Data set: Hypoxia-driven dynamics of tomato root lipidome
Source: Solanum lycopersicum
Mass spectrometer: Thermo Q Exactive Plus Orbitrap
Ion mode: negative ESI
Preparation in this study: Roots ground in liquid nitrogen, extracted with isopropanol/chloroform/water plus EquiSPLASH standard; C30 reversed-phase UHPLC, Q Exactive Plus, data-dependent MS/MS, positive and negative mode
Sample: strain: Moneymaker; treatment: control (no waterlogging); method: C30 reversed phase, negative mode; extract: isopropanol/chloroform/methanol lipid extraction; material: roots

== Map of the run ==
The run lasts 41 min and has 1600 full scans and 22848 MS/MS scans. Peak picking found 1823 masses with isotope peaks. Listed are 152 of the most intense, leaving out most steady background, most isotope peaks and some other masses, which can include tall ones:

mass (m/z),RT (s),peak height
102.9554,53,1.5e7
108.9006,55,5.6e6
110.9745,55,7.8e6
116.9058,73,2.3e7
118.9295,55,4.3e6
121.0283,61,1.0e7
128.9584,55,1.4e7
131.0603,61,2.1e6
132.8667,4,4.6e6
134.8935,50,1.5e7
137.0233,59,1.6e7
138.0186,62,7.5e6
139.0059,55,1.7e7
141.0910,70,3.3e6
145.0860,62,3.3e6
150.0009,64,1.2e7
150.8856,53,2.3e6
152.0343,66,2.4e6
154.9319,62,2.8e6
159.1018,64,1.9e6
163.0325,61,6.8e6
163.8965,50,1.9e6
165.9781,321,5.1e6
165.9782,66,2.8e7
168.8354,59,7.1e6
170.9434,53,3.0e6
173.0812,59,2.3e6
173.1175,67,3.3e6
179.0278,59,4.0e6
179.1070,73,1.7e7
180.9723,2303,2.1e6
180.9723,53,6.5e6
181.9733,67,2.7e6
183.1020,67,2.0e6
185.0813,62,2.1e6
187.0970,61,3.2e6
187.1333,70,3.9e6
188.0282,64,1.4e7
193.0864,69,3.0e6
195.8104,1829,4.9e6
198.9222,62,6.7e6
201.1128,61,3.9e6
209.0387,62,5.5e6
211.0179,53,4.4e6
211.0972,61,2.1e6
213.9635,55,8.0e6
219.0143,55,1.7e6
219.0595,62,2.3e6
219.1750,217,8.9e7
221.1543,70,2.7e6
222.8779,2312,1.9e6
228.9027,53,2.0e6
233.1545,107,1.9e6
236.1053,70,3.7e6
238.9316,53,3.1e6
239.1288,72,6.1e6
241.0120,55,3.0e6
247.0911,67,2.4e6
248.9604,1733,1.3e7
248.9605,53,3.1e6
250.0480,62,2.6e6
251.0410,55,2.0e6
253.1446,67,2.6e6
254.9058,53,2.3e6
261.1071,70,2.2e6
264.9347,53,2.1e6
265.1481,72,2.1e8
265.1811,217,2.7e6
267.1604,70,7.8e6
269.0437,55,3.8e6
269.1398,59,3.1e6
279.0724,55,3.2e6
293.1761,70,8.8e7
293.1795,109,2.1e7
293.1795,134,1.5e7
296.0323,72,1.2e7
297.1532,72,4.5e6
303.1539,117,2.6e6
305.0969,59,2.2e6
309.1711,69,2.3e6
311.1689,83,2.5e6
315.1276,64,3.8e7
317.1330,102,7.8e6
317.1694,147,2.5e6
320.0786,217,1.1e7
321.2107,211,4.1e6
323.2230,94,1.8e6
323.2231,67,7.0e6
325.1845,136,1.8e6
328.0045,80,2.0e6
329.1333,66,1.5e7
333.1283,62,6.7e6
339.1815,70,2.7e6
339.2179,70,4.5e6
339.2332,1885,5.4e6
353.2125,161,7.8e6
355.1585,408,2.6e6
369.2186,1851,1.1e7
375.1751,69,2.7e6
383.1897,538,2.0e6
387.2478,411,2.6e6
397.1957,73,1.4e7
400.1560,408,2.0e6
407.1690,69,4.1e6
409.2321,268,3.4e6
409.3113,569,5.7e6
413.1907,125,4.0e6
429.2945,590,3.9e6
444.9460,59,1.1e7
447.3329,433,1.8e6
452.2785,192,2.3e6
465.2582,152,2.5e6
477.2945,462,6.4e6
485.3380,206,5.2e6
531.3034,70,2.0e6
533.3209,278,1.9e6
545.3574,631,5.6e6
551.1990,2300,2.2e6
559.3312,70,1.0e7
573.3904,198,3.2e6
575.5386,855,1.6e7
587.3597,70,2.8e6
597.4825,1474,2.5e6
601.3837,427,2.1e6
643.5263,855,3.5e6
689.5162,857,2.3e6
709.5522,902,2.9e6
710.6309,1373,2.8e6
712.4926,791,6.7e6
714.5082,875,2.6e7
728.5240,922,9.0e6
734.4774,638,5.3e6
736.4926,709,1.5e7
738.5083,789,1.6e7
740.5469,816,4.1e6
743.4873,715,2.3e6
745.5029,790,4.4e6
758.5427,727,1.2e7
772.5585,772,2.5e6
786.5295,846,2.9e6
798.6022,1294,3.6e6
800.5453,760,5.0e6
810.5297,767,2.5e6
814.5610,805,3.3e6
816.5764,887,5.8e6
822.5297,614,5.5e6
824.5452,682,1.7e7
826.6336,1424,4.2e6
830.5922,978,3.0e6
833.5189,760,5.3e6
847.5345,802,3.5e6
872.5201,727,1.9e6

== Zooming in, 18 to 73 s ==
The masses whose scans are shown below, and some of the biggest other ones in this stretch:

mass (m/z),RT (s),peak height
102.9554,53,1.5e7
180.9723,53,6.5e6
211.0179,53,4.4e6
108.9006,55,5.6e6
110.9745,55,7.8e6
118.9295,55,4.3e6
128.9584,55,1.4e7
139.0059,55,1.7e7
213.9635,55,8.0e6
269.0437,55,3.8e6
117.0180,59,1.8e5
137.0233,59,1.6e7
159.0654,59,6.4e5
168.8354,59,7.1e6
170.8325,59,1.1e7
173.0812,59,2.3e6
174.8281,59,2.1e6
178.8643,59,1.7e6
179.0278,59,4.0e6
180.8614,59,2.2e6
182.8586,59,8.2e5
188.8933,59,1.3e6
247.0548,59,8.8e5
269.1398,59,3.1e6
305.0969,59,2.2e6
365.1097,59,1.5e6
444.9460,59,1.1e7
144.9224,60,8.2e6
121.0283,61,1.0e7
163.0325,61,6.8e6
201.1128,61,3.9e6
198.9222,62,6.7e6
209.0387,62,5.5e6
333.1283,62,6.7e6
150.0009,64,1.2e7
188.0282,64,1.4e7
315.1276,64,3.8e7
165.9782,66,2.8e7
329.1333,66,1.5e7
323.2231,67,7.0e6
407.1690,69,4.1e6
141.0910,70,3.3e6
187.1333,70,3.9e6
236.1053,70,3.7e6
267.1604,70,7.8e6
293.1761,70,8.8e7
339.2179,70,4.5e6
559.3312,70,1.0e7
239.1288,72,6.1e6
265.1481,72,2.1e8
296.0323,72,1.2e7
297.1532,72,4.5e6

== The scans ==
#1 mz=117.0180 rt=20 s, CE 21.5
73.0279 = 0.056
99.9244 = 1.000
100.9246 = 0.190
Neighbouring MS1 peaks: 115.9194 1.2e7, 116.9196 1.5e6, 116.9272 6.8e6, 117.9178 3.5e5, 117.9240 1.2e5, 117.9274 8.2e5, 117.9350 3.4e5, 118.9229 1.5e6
Likely inorganic or metal-containing ion. The spectrum may be mixed.

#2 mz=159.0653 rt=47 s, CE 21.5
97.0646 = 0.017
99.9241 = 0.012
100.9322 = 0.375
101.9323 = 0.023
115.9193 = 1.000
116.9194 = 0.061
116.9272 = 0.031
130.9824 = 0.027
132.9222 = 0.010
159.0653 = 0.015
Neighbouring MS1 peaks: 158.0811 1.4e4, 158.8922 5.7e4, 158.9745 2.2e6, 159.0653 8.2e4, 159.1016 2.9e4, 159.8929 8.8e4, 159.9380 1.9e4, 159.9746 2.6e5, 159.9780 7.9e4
Likely inorganic or metal-containing ion. The spectrum may be mixed.

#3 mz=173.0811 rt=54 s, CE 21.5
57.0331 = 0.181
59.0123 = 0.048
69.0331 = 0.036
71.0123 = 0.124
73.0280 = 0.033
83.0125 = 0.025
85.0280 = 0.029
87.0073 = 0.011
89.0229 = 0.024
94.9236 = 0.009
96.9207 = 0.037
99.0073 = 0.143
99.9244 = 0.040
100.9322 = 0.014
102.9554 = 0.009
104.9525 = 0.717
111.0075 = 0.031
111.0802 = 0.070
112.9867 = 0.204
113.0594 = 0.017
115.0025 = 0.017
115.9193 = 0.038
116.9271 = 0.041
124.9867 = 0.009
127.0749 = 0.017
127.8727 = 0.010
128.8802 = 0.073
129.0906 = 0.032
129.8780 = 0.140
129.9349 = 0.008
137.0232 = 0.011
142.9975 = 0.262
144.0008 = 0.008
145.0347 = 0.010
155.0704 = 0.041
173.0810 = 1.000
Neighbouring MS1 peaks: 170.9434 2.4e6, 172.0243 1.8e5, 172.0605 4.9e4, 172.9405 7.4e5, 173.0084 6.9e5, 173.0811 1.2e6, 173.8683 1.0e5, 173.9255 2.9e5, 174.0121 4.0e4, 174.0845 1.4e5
Likely inorganic or metal-containing ion. A better scan would help confirm this. The spectrum may be mixed.

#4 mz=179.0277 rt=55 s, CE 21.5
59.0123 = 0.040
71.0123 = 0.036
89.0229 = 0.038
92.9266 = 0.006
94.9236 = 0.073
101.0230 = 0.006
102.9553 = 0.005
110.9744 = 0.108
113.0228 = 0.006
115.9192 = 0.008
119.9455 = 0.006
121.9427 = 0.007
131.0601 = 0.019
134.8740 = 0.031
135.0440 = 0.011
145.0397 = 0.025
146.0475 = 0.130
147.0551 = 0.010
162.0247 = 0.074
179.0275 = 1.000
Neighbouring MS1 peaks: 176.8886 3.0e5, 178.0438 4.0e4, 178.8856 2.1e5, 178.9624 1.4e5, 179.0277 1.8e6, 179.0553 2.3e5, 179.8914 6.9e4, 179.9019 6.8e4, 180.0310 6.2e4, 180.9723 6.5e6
Losses from the precursor: H2S to 145.0397. No confident formula. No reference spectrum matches.

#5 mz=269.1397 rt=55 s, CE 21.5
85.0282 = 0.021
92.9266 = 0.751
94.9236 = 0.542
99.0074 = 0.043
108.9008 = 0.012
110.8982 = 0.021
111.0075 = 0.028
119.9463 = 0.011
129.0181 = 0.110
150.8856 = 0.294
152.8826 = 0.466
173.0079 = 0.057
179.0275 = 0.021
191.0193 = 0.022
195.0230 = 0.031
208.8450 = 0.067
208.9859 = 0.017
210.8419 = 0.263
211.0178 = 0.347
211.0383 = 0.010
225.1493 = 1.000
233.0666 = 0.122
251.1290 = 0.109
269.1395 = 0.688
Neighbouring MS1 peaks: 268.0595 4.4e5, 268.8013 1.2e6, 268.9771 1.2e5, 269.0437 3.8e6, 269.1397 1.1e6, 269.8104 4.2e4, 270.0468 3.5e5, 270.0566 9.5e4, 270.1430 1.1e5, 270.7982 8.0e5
Ion C14H21O5-, likely [M-H]- of C14H22O5; structure open. Much of the strong signal is not assigned to this ion. The spectrum may be mixed.

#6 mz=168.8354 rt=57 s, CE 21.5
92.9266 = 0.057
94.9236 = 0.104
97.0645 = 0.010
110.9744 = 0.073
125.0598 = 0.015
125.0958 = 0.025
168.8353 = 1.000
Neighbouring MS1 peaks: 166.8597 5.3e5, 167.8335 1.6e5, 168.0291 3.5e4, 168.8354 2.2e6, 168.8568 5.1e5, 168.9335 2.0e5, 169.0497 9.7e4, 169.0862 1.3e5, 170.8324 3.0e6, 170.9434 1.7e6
Likely inorganic or metal-containing ion.

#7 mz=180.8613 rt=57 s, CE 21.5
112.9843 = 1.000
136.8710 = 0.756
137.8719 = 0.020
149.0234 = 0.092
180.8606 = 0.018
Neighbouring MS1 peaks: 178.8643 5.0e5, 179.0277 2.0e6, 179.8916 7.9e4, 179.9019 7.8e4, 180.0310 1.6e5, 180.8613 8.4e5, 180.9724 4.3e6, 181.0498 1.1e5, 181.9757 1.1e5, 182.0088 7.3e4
Likely inorganic or metal-containing ion. The spectrum may be mixed.

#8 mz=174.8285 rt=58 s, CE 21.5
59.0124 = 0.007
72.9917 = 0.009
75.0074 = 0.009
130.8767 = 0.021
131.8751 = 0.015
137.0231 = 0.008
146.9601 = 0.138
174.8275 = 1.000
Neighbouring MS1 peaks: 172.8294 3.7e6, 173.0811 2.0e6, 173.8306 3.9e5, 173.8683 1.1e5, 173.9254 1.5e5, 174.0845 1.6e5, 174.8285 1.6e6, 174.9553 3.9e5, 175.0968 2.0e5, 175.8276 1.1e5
Likely inorganic or metal-containing ion.

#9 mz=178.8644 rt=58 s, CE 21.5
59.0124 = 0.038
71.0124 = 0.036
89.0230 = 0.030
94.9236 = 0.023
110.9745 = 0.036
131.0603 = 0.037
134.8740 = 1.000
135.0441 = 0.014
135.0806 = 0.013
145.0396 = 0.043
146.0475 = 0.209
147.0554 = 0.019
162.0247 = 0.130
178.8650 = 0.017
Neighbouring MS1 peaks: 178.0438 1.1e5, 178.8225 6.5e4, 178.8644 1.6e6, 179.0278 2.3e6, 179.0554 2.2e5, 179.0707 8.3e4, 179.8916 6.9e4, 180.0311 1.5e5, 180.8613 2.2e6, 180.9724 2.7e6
Losses from the precursor: CO2 to 134.8740. No confident formula. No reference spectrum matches. The spectrum may be mixed.

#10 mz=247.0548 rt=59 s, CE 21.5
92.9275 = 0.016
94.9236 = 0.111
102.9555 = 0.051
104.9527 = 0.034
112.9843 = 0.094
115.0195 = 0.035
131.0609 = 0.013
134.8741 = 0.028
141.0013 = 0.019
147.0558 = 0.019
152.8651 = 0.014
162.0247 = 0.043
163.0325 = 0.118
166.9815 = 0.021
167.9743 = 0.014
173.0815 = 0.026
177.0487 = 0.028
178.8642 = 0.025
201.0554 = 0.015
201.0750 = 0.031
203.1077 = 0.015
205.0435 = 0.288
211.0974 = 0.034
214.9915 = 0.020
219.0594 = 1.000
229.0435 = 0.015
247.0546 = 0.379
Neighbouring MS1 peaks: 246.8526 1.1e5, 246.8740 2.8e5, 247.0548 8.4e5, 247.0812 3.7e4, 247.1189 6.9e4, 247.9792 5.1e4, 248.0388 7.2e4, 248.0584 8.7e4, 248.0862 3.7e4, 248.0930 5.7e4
Losses from the precursor: CO to 219.0594, C2H2O to 205.0435. Ranked ion formulas (unconfirmed): C12H11N2O2S- 0.41. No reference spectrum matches.

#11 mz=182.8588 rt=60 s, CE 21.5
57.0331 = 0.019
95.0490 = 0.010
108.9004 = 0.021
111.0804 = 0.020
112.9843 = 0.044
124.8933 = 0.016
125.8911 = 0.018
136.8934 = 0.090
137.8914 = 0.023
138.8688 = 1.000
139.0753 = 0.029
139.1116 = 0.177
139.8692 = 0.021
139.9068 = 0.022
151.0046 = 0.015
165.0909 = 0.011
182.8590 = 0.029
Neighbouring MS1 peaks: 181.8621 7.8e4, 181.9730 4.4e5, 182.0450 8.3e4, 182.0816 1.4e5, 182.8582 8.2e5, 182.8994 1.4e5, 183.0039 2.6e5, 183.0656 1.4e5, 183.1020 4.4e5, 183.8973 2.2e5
Likely inorganic or metal-containing ion. The spectrum may be mixed.

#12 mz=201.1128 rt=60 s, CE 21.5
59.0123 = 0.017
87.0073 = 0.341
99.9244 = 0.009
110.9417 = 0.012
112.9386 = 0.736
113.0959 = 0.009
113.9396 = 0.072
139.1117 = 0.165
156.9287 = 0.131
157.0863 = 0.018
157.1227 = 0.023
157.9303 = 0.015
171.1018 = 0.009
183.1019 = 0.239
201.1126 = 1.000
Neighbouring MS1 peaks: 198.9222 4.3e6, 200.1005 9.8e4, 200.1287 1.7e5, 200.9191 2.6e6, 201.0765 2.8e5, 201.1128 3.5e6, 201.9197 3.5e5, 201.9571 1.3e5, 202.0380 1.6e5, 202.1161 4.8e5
Ion C10H17O4-, likely [M-H]- of C10H18O4; structure open.

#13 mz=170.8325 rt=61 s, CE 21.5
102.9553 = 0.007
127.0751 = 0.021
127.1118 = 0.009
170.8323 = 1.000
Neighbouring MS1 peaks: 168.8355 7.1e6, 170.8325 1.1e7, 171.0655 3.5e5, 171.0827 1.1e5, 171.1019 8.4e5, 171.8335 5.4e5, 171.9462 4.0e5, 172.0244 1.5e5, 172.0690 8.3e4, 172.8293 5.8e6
Likely inorganic or metal-containing ion. A better scan would help confirm this.

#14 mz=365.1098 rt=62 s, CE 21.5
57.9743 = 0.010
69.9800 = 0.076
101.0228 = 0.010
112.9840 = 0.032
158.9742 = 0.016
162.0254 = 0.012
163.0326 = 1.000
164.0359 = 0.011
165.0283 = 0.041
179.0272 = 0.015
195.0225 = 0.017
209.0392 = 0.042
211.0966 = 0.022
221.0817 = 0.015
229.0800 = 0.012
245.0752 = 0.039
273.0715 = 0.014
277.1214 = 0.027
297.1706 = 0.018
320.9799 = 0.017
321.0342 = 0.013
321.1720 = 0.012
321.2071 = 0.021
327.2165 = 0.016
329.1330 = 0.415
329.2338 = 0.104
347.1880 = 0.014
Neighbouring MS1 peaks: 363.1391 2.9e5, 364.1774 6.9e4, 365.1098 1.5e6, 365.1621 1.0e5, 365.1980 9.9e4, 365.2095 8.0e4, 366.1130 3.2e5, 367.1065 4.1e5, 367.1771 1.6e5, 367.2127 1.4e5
Tentative composition C18H22ClN2O2S-.
Peak formulas, by exact mass: 209.0392 C9H9N2O2S- | 329.1330 C18H21N2O2S- loss of HCl

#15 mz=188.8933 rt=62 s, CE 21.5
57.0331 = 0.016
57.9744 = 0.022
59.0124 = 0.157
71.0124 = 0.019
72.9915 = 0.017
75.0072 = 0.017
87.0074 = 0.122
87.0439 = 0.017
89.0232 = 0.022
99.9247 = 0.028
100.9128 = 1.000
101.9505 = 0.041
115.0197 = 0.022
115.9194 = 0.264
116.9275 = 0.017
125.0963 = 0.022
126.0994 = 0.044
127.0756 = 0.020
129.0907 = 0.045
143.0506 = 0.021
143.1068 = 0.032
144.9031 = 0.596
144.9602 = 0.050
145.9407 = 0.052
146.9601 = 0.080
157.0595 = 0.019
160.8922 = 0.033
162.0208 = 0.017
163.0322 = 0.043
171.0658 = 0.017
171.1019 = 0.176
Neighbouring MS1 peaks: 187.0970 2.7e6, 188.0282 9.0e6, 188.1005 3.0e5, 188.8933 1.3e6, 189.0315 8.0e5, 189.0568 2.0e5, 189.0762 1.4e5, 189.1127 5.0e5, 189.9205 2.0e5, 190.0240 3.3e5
Likely inorganic or metal-containing ion. The spectrum may be mixed.

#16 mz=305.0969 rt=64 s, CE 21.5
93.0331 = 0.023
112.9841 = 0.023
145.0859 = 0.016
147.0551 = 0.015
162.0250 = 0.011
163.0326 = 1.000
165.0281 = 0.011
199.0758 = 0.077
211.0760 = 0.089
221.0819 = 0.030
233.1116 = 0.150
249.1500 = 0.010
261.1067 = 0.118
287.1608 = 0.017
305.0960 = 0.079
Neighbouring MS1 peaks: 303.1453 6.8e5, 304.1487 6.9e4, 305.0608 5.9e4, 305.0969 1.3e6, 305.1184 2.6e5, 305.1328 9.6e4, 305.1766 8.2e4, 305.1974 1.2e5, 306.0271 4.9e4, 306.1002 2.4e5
Tentative composition C15H17N2O3S-.
Chance of each structure for C15H18N2O3S [M-H]-: Cc1cc(C)c(C#N)c(SCC(=O)CC(=O)OC(C)C)n1 (13%) | other (87%)
Peak formulas, by exact mass: 163.0326 C8H7N2S- | 199.0758 C13H11O2- | 211.0760 C14H11O2- loss of CH6N2OS | 233.1116 C13H17N2S- loss of C2O3 | 261.1067 C14H17N2OS- loss of CO2 | 305.0960 precursor

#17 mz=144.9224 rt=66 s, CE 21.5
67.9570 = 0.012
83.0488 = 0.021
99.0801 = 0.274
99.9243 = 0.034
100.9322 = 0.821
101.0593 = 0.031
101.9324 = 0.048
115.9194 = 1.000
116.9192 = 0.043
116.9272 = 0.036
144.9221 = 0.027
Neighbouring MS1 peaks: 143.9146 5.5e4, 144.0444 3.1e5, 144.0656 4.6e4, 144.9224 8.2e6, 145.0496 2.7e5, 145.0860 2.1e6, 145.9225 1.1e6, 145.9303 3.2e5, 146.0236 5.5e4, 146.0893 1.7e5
Likely inorganic or metal-containing ion.

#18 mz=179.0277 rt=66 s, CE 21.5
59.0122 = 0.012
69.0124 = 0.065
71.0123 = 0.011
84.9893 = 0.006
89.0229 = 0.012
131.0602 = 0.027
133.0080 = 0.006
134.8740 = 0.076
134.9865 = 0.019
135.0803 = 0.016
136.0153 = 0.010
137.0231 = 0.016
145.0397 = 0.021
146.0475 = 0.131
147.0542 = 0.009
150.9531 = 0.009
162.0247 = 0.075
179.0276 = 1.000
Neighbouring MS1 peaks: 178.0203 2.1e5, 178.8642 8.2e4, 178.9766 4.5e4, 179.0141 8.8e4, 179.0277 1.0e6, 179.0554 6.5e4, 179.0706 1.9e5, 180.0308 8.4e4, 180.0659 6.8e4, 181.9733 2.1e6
Losses from the precursor: H2S to 145.0397. No confident formula. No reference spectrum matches.

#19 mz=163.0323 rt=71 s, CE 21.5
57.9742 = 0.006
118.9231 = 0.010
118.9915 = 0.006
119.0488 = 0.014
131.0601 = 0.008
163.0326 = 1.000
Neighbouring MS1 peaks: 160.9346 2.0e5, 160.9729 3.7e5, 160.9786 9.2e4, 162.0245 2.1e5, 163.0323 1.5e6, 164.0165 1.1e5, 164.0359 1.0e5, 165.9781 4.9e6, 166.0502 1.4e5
Likely inorganic or metal-containing ion. A better scan would help confirm this.

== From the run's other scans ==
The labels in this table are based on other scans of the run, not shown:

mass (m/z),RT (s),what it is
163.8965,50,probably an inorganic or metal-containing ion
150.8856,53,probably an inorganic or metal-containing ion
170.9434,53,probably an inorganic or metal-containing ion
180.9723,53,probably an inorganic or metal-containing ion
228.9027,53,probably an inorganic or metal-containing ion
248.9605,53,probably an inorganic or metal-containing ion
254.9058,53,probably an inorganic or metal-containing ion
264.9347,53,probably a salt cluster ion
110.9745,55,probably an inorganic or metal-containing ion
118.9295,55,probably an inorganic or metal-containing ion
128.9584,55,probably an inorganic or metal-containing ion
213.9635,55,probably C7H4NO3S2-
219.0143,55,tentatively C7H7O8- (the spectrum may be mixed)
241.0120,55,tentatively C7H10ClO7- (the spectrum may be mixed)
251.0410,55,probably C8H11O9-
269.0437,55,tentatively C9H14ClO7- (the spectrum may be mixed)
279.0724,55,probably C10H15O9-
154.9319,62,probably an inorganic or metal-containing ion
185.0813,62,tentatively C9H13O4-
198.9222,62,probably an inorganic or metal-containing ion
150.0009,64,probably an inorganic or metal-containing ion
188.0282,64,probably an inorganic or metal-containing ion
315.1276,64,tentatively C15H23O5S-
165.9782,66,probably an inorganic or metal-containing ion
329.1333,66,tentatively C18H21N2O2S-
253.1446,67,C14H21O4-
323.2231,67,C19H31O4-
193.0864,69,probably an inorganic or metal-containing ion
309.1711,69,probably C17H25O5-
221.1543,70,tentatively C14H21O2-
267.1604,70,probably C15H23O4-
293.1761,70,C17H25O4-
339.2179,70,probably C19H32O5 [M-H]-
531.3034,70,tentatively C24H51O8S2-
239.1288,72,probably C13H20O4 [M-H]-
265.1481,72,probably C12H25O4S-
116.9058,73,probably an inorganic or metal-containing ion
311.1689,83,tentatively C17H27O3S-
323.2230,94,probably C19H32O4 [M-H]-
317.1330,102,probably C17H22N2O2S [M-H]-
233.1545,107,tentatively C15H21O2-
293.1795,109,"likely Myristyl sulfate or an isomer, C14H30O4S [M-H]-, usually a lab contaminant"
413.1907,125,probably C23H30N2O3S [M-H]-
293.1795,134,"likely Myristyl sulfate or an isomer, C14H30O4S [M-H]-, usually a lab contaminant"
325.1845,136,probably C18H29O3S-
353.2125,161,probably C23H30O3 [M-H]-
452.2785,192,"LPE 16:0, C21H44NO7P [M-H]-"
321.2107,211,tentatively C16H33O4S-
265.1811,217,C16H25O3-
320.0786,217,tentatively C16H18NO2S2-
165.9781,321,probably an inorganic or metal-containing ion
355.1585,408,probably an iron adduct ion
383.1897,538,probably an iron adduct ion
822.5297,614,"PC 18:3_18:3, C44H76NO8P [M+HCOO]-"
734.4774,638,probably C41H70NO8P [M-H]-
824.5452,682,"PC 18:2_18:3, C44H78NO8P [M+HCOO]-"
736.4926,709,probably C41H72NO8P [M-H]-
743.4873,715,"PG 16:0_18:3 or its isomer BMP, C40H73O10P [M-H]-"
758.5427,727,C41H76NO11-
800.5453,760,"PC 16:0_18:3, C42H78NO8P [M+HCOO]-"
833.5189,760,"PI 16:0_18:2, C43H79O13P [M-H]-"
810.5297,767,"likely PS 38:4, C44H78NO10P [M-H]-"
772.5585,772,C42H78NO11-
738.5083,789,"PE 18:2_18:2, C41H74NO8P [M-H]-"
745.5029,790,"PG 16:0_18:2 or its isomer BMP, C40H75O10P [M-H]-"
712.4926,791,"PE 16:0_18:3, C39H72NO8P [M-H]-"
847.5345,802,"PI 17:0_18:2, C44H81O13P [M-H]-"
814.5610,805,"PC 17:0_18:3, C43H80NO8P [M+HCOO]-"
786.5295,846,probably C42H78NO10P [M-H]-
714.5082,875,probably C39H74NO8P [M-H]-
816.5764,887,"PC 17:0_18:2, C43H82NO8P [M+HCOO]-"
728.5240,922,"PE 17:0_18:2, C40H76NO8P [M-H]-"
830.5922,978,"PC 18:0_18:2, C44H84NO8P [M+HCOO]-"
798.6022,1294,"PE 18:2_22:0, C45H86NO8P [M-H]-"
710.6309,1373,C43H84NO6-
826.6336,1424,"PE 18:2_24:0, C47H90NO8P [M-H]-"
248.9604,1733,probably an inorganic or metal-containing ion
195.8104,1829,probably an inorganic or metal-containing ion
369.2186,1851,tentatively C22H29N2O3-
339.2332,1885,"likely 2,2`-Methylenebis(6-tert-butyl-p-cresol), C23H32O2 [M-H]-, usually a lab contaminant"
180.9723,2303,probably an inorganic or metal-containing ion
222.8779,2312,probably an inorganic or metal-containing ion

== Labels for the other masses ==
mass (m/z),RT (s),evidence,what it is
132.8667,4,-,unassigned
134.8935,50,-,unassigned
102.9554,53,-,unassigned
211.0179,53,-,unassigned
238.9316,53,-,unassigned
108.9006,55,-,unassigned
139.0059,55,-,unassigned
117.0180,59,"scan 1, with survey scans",probably an isotope peak of 115.0195
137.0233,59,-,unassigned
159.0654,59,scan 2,probably an inorganic or metal-containing ion
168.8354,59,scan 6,probably an inorganic or metal-containing ion
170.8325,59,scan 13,probably an inorganic or metal-containing ion
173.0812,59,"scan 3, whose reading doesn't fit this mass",unassigned
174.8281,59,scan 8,probably an inorganic or metal-containing ion
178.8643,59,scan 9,unassigned
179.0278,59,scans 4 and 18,unassigned
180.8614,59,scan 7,probably an inorganic or metal-containing ion
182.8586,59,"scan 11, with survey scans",probably an isotope peak of 180.8614
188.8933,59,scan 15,probably an inorganic or metal-containing ion
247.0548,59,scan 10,unassigned
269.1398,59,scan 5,probably C14H22O5 [M-H]- (the spectrum may be mixed)
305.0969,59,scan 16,tentatively C15H17N2O3S-
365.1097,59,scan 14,tentatively C18H22ClN2O2S-
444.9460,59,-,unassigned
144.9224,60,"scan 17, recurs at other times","probably an inorganic or metal-containing ion (perhaps background, or a peak's tail)"
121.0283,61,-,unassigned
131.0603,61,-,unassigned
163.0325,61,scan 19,probably an inorganic or metal-containing ion
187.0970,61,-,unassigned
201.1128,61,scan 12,probably C10H18O4 [M-H]-
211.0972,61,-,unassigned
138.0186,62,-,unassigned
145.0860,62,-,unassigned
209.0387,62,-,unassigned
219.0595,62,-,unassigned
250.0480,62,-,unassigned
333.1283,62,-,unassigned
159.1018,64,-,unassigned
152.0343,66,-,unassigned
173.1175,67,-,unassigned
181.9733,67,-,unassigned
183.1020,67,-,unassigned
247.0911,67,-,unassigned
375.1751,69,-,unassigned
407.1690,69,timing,probably [M+CF3COO]- of the molecule that gives 293.1761 (C17H26O4)
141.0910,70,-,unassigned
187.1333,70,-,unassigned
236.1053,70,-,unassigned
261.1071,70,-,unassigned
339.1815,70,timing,probably [M+HCOO]- of the molecule that gives 293.1761 (C17H26O4)
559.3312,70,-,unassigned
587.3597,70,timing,probably [2M-H]- of the molecule that gives 293.1761 (C17H26O4)
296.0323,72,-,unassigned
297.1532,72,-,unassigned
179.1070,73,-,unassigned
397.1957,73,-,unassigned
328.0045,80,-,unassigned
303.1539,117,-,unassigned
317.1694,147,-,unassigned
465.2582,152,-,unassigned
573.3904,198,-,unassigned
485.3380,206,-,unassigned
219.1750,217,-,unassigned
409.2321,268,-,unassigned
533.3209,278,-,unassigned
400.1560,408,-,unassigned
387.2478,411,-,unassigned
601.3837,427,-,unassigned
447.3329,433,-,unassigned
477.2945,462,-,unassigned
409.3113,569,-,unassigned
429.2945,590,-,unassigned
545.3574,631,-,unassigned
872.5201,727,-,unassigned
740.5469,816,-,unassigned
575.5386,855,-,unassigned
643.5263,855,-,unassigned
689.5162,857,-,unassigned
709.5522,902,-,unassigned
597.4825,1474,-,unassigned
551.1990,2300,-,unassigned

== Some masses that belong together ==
- At 70 s, 4 masses probably come from one molecule, C17H26O4: 293.1761 [M-H]-, 339.1815 [M+HCOO]-, 407.1690 [M+CF3COO]- and 587.3597 [2M-H]-.